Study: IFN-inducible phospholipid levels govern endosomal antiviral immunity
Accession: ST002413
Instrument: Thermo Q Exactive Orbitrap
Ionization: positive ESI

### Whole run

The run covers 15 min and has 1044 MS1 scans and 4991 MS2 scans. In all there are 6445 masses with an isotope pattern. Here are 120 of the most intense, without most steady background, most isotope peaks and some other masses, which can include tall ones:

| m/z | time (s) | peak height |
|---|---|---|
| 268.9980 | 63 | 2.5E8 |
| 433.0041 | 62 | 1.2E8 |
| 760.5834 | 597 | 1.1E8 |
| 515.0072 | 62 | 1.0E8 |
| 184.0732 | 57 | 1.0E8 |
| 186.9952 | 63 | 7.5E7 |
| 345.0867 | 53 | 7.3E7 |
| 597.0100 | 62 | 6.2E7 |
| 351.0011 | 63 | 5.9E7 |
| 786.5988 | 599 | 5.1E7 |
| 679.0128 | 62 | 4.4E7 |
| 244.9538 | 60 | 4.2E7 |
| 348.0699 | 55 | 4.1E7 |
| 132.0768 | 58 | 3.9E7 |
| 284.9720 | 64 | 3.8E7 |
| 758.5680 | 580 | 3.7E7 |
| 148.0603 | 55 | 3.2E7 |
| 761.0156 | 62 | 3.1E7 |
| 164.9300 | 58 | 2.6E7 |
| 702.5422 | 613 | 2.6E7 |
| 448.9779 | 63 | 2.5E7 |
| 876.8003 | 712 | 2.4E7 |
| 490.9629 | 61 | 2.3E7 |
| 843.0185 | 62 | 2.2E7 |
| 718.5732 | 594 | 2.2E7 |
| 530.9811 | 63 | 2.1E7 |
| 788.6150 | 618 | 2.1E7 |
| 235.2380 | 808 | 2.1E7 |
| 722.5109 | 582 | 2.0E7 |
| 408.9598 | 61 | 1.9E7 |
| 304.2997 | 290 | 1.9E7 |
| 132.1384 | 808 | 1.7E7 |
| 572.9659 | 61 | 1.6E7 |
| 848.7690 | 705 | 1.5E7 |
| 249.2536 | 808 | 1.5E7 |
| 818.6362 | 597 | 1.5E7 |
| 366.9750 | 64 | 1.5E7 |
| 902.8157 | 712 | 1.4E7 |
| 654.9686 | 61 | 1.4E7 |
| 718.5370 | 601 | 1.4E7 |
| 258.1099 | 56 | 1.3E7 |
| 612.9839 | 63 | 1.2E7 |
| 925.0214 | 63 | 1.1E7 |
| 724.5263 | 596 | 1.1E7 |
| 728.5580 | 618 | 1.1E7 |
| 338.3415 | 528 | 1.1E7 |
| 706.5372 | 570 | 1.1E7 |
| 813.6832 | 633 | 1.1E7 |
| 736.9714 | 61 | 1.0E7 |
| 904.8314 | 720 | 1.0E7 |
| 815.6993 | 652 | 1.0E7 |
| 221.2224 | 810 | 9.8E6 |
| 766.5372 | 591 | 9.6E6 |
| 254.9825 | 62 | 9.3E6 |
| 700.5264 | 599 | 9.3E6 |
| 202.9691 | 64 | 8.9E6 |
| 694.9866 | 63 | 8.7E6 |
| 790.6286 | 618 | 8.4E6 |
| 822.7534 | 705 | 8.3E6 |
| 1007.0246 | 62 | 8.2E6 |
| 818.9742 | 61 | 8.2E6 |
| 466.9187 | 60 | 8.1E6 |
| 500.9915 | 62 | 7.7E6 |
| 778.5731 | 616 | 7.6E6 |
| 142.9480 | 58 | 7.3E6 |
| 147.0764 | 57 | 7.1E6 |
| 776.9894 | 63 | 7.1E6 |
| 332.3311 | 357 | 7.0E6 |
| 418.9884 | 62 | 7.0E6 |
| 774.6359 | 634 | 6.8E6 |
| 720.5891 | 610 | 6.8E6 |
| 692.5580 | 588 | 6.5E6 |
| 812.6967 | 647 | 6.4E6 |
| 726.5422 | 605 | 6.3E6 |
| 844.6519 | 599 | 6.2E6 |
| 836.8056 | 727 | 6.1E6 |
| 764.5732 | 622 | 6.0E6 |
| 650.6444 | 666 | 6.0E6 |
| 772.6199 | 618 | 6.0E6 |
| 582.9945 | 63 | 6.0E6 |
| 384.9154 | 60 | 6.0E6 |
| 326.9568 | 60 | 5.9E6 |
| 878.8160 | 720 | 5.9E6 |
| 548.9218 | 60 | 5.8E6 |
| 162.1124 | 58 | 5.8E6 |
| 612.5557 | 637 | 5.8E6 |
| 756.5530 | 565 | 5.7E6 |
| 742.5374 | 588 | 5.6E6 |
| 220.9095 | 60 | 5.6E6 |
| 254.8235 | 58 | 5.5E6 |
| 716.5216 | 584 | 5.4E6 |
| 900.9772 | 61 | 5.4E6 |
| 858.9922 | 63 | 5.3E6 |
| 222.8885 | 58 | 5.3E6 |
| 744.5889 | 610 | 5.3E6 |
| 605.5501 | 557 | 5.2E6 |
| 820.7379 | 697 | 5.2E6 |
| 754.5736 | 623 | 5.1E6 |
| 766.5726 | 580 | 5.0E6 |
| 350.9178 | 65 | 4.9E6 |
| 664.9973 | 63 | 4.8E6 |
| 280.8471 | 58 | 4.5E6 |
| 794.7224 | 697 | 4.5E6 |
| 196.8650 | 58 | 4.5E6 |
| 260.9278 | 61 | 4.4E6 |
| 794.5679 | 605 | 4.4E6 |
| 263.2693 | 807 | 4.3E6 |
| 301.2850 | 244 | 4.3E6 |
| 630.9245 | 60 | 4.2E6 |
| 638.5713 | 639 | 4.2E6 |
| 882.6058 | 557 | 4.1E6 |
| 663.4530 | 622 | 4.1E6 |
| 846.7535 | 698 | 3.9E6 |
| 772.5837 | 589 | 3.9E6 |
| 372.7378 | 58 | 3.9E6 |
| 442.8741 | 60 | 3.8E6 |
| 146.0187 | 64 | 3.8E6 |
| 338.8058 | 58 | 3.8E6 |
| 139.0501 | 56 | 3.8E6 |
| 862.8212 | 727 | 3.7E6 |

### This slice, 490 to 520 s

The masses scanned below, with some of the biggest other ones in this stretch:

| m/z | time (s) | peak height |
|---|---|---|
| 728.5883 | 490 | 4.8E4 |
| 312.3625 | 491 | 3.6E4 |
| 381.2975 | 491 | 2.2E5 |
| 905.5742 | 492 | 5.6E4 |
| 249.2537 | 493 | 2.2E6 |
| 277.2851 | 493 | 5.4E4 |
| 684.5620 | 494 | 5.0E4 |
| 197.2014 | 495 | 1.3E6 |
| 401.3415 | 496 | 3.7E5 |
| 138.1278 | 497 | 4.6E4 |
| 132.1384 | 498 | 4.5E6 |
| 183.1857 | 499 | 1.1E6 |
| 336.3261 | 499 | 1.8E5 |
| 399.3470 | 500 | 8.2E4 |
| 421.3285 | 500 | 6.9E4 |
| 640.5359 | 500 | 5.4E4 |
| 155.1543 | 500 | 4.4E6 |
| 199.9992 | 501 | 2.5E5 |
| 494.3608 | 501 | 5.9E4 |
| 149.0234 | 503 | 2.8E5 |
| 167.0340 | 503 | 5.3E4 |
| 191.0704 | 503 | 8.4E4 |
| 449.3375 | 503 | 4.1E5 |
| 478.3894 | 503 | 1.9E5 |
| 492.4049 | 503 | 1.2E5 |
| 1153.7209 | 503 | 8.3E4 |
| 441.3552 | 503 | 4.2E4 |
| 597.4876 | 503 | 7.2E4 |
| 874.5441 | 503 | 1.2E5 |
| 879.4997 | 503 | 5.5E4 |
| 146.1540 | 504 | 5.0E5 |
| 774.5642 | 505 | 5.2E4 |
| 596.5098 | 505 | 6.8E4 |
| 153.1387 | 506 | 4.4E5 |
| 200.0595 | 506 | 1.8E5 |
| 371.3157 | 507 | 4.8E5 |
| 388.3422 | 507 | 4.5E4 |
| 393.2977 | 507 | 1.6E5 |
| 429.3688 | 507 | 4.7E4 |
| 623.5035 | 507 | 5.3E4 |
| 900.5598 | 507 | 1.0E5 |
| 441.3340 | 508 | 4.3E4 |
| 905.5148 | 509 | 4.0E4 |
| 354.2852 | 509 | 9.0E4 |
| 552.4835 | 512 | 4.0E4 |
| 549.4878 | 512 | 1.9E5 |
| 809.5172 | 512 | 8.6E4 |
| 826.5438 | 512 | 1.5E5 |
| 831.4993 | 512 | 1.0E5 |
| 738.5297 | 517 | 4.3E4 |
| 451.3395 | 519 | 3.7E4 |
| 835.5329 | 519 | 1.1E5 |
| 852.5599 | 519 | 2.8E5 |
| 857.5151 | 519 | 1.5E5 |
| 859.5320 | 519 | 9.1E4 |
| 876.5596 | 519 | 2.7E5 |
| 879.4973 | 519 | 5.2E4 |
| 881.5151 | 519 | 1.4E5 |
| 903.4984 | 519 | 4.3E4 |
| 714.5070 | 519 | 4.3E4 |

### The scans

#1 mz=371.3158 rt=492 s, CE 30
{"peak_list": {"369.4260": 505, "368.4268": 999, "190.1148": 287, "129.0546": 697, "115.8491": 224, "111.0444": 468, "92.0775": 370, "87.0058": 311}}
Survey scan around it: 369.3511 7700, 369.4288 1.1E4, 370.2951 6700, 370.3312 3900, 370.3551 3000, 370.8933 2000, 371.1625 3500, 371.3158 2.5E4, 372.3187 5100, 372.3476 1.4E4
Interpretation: Ion formula C22H43O4+; adduct and structure open. This scan alone may not settle the call. Some main peaks are unassigned, so the spectrum may be mixed.

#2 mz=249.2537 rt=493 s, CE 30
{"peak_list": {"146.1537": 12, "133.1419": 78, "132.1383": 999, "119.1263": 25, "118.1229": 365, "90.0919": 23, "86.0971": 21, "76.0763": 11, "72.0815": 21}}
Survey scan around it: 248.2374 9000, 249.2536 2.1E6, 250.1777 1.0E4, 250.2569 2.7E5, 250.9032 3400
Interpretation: By mass alone: 132.1383 C7H18NO+, 118.1229 C6H16NO+. No confident formula. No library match.

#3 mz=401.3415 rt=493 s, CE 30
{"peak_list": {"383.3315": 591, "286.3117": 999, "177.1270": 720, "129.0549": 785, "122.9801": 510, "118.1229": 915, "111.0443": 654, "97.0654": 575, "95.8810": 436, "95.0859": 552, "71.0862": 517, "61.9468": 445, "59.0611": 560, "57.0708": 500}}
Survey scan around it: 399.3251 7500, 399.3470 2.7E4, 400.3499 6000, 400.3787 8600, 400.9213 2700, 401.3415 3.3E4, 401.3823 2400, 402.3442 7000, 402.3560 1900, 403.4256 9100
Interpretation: Tentative composition C27H45O2+. Some main peaks are unassigned, so the spectrum may be mixed.

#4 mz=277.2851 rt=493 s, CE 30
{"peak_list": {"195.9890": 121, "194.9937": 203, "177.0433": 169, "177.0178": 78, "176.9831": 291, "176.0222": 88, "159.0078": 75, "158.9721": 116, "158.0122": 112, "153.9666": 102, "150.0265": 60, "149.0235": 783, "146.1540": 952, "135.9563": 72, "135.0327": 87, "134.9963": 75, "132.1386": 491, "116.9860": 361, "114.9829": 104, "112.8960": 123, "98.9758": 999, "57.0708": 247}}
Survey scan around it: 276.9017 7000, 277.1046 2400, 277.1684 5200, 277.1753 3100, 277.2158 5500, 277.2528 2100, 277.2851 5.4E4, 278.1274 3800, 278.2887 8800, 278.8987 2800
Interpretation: By mass alone: 146.1540 C8H20NO+, 132.1386 C7H18NO+. No confident formula. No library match.

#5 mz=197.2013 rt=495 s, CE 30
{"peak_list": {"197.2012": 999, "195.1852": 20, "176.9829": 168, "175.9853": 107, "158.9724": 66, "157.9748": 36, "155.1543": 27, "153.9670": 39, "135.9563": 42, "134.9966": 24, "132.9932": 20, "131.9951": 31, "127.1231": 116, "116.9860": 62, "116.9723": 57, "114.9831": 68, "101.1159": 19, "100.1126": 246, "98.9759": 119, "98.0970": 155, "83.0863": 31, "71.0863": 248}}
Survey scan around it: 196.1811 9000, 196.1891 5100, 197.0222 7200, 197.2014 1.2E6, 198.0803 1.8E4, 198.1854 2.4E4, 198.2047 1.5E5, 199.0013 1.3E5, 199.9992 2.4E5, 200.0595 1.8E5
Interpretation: Tentative composition C12H25N2+. The call may need more than this one scan.
Peak formulas, by exact mass: 71.0863 C5H11+; 83.0863 C6H11+; 98.0970 C6H12N+; 100.1126 C6H14N+; 127.1231 C7H15N2+; 155.1543 C9H19N2+; 197.2012 precursor

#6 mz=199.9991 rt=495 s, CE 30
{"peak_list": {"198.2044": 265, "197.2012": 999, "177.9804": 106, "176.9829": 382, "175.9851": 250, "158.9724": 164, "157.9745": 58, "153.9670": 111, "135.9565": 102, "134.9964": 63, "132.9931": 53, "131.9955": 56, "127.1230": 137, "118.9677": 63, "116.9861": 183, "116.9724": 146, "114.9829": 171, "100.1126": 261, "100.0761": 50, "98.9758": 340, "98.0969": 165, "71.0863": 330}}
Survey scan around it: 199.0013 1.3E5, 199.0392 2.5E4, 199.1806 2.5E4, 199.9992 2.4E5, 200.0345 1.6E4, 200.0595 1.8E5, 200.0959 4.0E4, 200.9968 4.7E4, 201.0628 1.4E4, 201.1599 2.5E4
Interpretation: No confident formula. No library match. The spectrum may be mixed.

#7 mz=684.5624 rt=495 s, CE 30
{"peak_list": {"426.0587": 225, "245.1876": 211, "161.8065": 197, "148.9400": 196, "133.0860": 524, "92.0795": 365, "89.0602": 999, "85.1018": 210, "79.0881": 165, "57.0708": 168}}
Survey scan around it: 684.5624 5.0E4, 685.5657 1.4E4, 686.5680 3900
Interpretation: Likely formula C36H74O10 ([M+NH4]+, ion C36H78NO10+).
Chance of each structure for C36H74O10 [M+NH4]+: CCCCCCCCCCCCCCCCCCOCCOCCOCCOCCOCCOCCOCCOCCOCCO: 20%; not listed: 80%
Peak formulas, by exact mass: 57.0708 C4H9+; 85.1018 C6H13+

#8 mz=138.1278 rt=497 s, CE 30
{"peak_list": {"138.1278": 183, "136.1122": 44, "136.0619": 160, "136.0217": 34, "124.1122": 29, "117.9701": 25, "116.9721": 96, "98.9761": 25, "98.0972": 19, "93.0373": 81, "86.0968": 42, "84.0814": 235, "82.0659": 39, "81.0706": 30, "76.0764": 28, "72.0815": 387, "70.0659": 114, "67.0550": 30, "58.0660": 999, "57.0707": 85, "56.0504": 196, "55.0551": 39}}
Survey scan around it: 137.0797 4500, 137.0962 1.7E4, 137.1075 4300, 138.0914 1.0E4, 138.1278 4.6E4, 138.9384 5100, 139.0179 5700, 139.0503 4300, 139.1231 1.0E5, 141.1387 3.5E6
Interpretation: Ion formula C9H16N+; adduct and structure open.
Peak formulas, by exact mass: 56.0504 C3H6N+; 57.0707 C4H9+; 58.0660 C3H8N+; 70.0659 C4H8N+; 72.0815 C4H10N+; 84.0814 C5H10N+; 86.0968 C5H12N+; 138.1278 precursor

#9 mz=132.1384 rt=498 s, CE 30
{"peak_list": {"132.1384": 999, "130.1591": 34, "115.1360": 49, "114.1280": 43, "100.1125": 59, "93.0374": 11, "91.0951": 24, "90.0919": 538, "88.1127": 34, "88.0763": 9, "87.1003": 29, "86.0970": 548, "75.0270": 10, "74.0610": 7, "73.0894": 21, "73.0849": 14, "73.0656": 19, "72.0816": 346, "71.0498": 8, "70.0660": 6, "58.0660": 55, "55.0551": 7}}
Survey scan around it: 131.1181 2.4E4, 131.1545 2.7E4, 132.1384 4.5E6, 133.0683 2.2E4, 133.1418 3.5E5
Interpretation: Ion formula C7H18NO+; adduct and structure open. Class: Organonitrogen compounds.
Peak formulas, by exact mass: 58.0660 C3H8N+; 72.0816 C4H10N+; 86.0970 C5H12N+; 88.1127 C5H14N+; 90.0919 C4H12NO+; 100.1125 C6H14N+; 114.1280 C7H16N+; 132.1384 precursor

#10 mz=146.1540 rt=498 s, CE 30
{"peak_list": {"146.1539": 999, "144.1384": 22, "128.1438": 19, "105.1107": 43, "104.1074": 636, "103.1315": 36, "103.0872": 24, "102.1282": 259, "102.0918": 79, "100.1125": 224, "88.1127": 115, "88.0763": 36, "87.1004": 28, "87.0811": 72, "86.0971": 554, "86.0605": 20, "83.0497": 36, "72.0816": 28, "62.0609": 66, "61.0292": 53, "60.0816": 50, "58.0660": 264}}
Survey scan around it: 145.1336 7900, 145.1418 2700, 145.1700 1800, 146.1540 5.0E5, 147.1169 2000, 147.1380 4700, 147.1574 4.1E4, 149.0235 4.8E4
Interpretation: Ion formula C8H20NO+; adduct and structure open. Class: Organonitrogen compounds.
Peak formulas, by exact mass: 58.0660 C3H8N+; 60.0816 C3H10N+; 62.0609 C2H8NO+; 72.0816 C4H10N+; 86.0971 C5H12N+; 87.0811 C5H11O+; 88.0763 C4H10NO+; 88.1127 C5H14N+; 100.1125 C6H14N+; 102.0918 C5H12NO+; 102.1282 C6H16N+; 104.1074 C5H14NO+; 146.1539 precursor

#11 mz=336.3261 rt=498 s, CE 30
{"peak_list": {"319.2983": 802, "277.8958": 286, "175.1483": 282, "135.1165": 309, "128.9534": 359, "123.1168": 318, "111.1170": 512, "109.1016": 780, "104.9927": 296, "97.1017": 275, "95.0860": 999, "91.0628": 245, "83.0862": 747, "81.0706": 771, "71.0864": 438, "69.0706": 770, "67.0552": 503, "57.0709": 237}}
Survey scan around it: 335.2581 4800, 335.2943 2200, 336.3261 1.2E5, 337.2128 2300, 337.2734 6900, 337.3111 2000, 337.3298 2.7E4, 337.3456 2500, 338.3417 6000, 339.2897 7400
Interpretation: Ion formula C22H42NO+; adduct and structure open.
Peak formulas, by exact mass: 57.0709 C4H9+; 67.0552 C5H7+; 69.0706 C5H9+; 71.0864 C5H11+; 81.0706 C6H9+; 83.0862 C6H11+; 95.0860 C7H11+; 97.1017 C7H13+; 109.1016 C8H13+; 111.1170 C8H15+; 123.1168 C9H15+; 135.1165 C10H15+; 175.1483 C13H19+

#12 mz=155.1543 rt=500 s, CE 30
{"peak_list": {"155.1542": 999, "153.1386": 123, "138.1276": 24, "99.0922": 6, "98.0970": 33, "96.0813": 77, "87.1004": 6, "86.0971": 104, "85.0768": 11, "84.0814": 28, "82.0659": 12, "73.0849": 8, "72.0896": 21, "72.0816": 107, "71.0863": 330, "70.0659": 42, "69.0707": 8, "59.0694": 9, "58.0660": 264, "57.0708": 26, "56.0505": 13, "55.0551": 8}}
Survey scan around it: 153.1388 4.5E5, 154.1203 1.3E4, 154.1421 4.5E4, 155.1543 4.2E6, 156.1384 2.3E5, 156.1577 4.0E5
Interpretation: Ion formula C9H19N2+; adduct and structure open.
Peak formulas, by exact mass: 57.0708 C4H9+; 58.0660 C3H8N+; 70.0659 C4H8N+; 71.0863 C5H11+; 72.0816 C4H10N+; 84.0814 C5H10N+; 86.0971 C5H12N+; 96.0813 C6H10N+; 98.0970 C6H12N+; 138.1276 C9H16N+; 155.1542 precursor

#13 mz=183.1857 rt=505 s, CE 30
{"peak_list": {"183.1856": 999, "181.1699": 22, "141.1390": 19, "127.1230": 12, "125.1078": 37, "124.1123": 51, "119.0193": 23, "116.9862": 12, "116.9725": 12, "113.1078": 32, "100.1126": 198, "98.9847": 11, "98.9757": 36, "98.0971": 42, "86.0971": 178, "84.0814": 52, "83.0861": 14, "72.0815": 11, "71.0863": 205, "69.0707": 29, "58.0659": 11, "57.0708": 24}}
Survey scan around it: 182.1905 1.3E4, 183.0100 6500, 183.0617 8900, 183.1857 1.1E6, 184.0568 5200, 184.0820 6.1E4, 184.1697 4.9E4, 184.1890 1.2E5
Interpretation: Ion formula C11H23N2+; adduct and structure open.
Peak formulas, by exact mass: 57.0708 C4H9+; 58.0659 C3H8N+; 69.0707 C5H9+; 71.0863 C5H11+; 72.0815 C4H10N+; 83.0861 C6H11+; 84.0814 C5H10N+; 86.0971 C5H12N+; 98.0971 C6H12N+; 100.1126 C6H14N+; 113.1078 C6H13N2+; 124.1123 C8H14N+; 125.1078 C7H13N2+; 127.1230 C7H15N2+; 141.1390 C8H17N2+; 183.1856 precursor

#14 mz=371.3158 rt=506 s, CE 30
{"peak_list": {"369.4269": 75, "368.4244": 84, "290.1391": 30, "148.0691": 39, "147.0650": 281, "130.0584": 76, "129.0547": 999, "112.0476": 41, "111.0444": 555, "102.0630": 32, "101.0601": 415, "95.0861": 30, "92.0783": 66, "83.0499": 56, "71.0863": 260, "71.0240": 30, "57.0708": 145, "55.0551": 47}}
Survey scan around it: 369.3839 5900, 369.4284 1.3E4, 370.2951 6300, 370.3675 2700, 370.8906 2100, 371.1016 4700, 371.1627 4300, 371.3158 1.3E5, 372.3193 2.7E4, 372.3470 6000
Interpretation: Di(2-ethylhexyl) adipate, C22H42O4, [M+H]+, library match (level 2). SMILES CCCCC(CC)COC(=O)CCCCC(=O)OCC(CC)CCCC. Belongs to Lipids and lipid-like molecules > Fatty Acyls.
Peak formulas, by exact mass: 55.0551 C4H7+; 57.0708 C4H9+ (*CCCC); 71.0863 C5H11+; 83.0499 C5H7O+; 101.0601 C5H9O2+; 111.0444 C6H7O2+; 129.0547 C6H9O3+; 147.0650 C6H11O4+

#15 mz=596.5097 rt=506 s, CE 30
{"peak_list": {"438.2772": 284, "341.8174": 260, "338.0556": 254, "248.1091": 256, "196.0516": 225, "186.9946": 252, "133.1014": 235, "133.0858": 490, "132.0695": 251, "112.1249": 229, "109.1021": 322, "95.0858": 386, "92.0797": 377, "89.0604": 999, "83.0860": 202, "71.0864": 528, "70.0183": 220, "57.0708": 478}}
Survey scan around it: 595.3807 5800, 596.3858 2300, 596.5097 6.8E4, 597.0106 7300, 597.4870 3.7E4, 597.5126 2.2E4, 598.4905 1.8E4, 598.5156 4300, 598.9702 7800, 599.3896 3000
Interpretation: Tentative composition C32H70NO8+.
Chance of each structure for C32H66O8 [M+NH4]+: CCCCCCCCCCCCCCCCCCOCCOCCOCCOCCOCCOCCOCCO: 18%; not listed: 82%
Peak formulas, by exact mass: 57.0708 C4H9+; 71.0864 C5H11+; 83.0860 C6H11+; 95.0858 C7H11+; 109.1021 C8H13+; 133.1014 C10H13+

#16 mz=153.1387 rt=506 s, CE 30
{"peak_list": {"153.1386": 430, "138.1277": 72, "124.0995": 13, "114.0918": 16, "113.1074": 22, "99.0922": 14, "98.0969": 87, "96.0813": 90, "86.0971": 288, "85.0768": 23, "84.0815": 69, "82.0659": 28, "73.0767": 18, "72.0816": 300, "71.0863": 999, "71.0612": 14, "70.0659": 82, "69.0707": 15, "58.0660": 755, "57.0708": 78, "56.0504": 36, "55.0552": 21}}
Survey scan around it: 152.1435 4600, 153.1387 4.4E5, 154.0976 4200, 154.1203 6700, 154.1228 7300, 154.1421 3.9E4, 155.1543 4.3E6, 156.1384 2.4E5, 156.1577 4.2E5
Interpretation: Ion formula C9H17N2+; adduct and structure open.
Peak formulas, by exact mass: 57.0708 C4H9+; 58.0660 C3H8N+; 70.0659 C4H8N+; 71.0863 C5H11+; 72.0816 C4H10N+; 84.0815 C5H10N+; 86.0971 C5H12N+; 96.0813 C6H10N+; 98.0969 C6H12N+; 153.1386 precursor

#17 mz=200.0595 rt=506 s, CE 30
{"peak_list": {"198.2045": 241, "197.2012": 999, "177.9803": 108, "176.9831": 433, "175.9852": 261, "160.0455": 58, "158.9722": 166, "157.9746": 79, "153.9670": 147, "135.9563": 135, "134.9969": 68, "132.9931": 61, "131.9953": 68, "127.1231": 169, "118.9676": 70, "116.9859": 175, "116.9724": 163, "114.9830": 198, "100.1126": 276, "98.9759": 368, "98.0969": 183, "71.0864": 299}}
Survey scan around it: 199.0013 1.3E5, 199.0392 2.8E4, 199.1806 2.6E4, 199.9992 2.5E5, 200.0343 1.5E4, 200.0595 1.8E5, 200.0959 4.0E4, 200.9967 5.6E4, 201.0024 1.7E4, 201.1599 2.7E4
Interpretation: By mass alone: 71.0864 C5H11+. No confident formula. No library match. The spectrum may be mixed.

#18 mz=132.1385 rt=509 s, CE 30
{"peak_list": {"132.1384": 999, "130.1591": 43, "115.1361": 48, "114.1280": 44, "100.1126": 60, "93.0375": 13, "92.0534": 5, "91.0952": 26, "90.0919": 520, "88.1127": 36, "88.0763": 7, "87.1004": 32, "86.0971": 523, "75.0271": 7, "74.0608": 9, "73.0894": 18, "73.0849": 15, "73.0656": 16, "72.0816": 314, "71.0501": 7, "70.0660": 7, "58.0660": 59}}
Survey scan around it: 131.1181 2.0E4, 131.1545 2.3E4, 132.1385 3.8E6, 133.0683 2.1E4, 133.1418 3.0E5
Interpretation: Likely formula C7H17NO ([M+H]+, ion C7H18NO+). Class: Organonitrogen compounds.
Chance of each structure for C7H17NO [M+H]+: N-methyl-N-propylpropan-1-amine oxide, CCC[N+](C)([O-])CCC (in silico): 13%; not listed: 87%
Peak formulas, by exact mass: 58.0660 C3H8N+; 72.0816 C4H10N+; 86.0971 C5H12N+; 88.1127 C5H14N+; 90.0919 C4H12NO+; 100.1126 C6H14N+; 114.1280 C7H16N+; 132.1384 precursor

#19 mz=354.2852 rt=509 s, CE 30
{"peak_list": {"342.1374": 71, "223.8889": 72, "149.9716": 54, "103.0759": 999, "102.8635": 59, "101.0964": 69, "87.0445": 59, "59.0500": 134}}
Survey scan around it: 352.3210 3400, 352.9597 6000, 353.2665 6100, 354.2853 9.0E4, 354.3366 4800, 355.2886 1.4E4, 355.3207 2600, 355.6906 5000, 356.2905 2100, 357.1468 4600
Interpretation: Likely formula C17H36O6 ([M+NH4]+, ion C17H40NO6+). Class: Organooxygen compounds.
Chance of each structure for C17H36O6 [M+NH4]+: CCCCOCCOCCOCOCCOCCOCCCC: 40%; not listed: 60%
Peak formulas, by exact mass: 59.0500 C3H7O+; 87.0445 C4H7O2+; 101.0964 C6H13O+; 103.0759 C5H11O2+

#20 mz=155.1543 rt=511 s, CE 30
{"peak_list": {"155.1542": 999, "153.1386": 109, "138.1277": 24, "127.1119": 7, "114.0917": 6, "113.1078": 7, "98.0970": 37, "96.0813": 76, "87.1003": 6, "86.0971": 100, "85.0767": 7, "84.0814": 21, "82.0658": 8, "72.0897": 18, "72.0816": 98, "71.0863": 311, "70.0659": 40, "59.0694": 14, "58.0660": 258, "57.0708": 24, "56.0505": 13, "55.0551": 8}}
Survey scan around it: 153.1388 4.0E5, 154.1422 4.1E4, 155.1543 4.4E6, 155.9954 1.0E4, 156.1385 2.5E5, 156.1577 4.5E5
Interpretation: Ion formula C9H19N2+; adduct and structure open.
Peak formulas, by exact mass: 56.0505 C3H6N+; 57.0708 C4H9+; 58.0660 C3H8N+; 70.0659 C4H8N+; 71.0863 C5H11+; 72.0816 C4H10N+; 84.0814 C5H10N+; 86.0971 C5H12N+; 96.0813 C6H10N+; 98.0970 C6H12N+; 138.1277 C9H16N+; 155.1542 precursor

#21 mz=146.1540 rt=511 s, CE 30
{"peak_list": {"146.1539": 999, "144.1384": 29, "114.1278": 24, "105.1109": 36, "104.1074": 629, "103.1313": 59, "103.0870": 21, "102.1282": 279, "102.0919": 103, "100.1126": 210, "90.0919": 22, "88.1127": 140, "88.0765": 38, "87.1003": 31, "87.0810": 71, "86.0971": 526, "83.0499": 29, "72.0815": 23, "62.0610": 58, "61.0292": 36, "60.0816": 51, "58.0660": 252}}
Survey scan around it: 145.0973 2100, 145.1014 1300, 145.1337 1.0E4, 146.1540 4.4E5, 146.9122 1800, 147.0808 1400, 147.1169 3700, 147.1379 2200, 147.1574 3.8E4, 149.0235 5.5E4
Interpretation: Ion formula C8H20NO+; adduct and structure open. Class: Organonitrogen compounds.
Peak formulas, by exact mass: 58.0660 C3H8N+; 60.0816 C3H10N+; 62.0610 C2H8NO+; 86.0971 C5H12N+; 87.0810 C5H11O+; 88.0765 C4H10NO+; 88.1127 C5H14N+; 100.1126 C6H14N+; 102.0919 C5H12NO+; 102.1282 C6H16N+; 104.1074 C5H14NO+; 146.1539 precursor

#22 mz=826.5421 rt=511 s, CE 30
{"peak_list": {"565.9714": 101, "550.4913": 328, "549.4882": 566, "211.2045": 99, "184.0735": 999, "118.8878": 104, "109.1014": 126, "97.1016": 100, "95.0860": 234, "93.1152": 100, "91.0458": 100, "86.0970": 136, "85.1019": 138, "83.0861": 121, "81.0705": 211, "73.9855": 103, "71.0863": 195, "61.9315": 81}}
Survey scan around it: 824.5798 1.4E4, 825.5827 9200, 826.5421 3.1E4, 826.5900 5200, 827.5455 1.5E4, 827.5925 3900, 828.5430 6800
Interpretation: Tentative composition C41H81NO13P+. Another ion of the same compound would help confirm this.
Peak formulas, by exact mass: 71.0863 C5H11+; 81.0705 C6H9+; 83.0861 C6H11+; 85.1019 C6H13+; 95.0860 C7H11+; 97.1016 C7H13+; 109.1014 C8H13+; 184.0735 C5H15NO4P+; 549.4882 C35H65O4+

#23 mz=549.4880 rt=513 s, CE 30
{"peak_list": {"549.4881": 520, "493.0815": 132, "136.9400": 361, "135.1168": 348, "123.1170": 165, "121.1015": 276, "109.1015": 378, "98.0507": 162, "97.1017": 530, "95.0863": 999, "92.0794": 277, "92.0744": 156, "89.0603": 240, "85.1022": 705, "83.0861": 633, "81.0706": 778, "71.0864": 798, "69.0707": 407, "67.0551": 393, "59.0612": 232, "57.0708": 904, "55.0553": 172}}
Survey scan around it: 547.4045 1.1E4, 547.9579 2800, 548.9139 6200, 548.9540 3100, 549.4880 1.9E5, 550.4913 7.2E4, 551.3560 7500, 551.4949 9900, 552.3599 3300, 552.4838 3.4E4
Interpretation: Elutes with scan 22, which has this ion among its fragments, so it may be a piece formed before the scan. From this scan alone: Likely formula C35H66O5 ([M+H-H2O]+, ion C35H65O4+). Class: Glycerolipids.
Peak formulas, by exact mass: 55.0553 C4H7+; 57.0708 C4H9+; 67.0551 C5H7+; 69.0707 C5H9+; 71.0864 C5H11+; 81.0706 C6H9+; 83.0861 C6H11+; 85.1022 C6H13+; 95.0863 C7H11+; 97.1017 C7H13+; 109.1015 C8H13+; 121.1015 C9H13+; 123.1170 C9H15+; 135.1168 C10H15+; 549.4881 precursor

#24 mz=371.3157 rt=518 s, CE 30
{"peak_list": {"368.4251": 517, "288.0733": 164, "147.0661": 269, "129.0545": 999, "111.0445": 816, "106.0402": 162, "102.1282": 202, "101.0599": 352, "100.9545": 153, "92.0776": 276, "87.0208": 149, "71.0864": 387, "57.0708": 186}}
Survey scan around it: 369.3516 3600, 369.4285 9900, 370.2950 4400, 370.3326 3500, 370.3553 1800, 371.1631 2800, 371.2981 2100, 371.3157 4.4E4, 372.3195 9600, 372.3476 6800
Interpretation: Likely Di(2-ethylhexyl) adipate, CCCCC(CC)COC(=O)CCCCC(=O)OCC(CC)CCCC (C22H42O4, [M+H]+). Class: Fatty Acyls.
Chance of each structure for C22H42O4 [M+H]+: Di(2-ethylhexyl) adipate, CCCCC(CC)COC(=O)CCCCC(=O)OCC(CC)CCCC: 78%; Dioctyl adipate, CCCCCCCCOC(=O)CCCCC(=O)OCCCCCCCC: 5%; not listed: 17%
Peak formulas, by exact mass: 57.0708 C4H9+ (*CCCC); 71.0864 C5H11+; 101.0599 C5H9O2+; 111.0445 C6H7O2+; 129.0545 C6H9O3+; 147.0661 C6H11O4+

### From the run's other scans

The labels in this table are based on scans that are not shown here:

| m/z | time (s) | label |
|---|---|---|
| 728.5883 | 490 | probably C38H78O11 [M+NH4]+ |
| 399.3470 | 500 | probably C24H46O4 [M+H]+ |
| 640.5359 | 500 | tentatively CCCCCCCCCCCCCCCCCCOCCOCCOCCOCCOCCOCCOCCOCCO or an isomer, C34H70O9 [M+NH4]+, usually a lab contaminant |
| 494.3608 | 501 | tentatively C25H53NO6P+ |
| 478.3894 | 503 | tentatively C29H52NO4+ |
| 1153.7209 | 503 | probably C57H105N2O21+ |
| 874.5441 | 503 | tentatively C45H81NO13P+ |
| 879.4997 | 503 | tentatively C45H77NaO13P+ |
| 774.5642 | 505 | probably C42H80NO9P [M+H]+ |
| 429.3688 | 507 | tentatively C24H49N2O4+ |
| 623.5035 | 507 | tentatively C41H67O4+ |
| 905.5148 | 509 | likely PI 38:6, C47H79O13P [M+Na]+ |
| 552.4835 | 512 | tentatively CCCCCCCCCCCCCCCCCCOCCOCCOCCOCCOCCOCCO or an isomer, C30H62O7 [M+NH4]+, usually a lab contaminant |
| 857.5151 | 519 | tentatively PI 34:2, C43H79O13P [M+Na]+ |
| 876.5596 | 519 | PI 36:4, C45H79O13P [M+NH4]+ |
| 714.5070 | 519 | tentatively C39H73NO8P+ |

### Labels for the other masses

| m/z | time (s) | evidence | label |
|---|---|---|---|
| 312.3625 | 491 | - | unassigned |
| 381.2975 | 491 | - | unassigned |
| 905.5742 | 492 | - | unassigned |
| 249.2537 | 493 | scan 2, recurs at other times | unassigned (perhaps background, or a peak's tail) |
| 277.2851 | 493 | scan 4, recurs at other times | unassigned (perhaps background, or a peak's tail) |
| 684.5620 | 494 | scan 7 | probably C36H74O10 [M+NH4]+ |
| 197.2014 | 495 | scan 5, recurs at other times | tentatively C12H25N2+ (perhaps background, or a peak's tail) |
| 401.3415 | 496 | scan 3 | tentatively C27H45O2+ (the spectrum may be mixed) |
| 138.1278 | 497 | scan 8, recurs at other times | C9H16N+ (perhaps background, or a peak's tail) |
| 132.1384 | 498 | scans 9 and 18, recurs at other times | probably C7H17NO [M+H]+ (perhaps background, or a peak's tail) |
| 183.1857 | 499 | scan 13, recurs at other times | C11H23N2+ (perhaps background, or a peak's tail) |
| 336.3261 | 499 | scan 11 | C22H42NO+ |
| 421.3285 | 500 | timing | probably [M+Na]+ of the molecule that gives 399.3470 (C24H46O4) |
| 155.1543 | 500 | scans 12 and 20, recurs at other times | C9H19N2+ (perhaps background, or a peak's tail) |
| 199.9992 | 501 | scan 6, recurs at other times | unassigned (perhaps background, or a peak's tail) |
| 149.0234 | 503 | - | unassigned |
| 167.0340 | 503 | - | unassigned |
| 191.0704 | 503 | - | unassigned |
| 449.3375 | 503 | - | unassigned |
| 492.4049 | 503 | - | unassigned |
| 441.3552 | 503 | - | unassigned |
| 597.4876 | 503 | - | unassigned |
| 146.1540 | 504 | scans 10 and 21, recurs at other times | C8H20NO+ (perhaps background, or a peak's tail) |
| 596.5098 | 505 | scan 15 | tentatively C32H70NO8+ |
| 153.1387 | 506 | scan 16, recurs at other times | C9H17N2+ (perhaps background, or a peak's tail) |
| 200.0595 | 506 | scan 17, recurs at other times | unassigned (perhaps background, or a peak's tail) |
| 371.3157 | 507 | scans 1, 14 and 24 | putatively Di(2-ethylhexyl) adipate, C22H42O4 [M+H]+, usually a lab contaminant |
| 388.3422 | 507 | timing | probably [M+NH4]+ of the molecule that gives 371.3157 (putatively Di(2-ethylhexyl) adipate), usually a lab contaminant |
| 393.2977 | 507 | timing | probably [M+Na]+ of the molecule that gives 371.3157 (putatively Di(2-ethylhexyl) adipate), usually a lab contaminant |
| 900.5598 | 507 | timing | probably [M+NH4]+ of the molecule that gives 905.5148 (likely PI 38:6) |
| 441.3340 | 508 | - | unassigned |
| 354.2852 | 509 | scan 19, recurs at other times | probably C17H36O6 [M+NH4]+ (perhaps background, or a peak's tail) |
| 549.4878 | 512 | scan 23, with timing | C35H65O4+, probably an in-source fragment of the molecule that gives 826.5438 (tentatively C41H77O13P) |
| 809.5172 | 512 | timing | probably [M+H]+ of the molecule that gives 826.5438 (tentatively C41H77O13P) |
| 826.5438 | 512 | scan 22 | tentatively C41H81NO13P+, which with 809.5172, 831.4993 and 549.4878 fits [M+NH4]+ of C41H77O13P |
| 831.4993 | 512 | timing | probably [M+Na]+ of the molecule that gives 826.5438 (tentatively C41H77O13P) |
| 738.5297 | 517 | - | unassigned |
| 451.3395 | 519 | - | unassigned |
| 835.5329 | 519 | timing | probably [M+H]+ of the molecule that gives 857.5151 (tentatively PI 34:2) |
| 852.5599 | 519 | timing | probably [M+NH4]+ of the molecule that gives 857.5151 (tentatively PI 34:2) |
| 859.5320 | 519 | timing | probably [M+H]+ of the molecule that gives 876.5596 (PI 36:4) |
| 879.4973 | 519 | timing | probably [M+2Na-H]+ of the molecule that gives 857.5151 (tentatively PI 34:2) |
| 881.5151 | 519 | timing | probably [M+Na]+ of the molecule that gives 876.5596 (PI 36:4) |
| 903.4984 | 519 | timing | probably [M+2Na-H]+ of the molecule that gives 876.5596 (PI 36:4) |

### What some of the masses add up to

- At 500 s, 2 masses probably come from one molecule, C24H46O4: 399.3470 [M+H]+ and 421.3285 [M+Na]+.
- At 507 s, 3 masses probably come from one molecule, putatively Di(2-ethylhexyl) adipate (C22H42O4), usually a lab contaminant: 371.3157 [M+H]+, 393.2977 [M+Na]+ and 388.3422 [M+NH4]+.
- At 509 s, 2 masses probably come from one molecule, likely PI 38:6 (C47H79O13P): 905.5148 [M+Na]+ and 900.5598 [M+NH4]+.
- At 512 s, 4 masses probably come from one molecule, C41H77O13P: 826.5438 [M+NH4]+, 809.5172 [M+H]+, 831.4993 [M+Na]+ and 549.4878 fragment.
- At 519 s, 4 masses probably come from one molecule, PI 36:4 (C45H79O13P): 876.5596 [M+NH4]+, 859.5320 [M+H]+, 881.5151 [M+Na]+ and 903.4984 [M+2Na-H]+.
- At 519 s, 4 masses probably come from one molecule, tentatively PI 34:2 (C43H79O13P): 857.5151 [M+Na]+, 835.5329 [M+H]+, 852.5599 [M+NH4]+ and 879.4973 [M+2Na-H]+.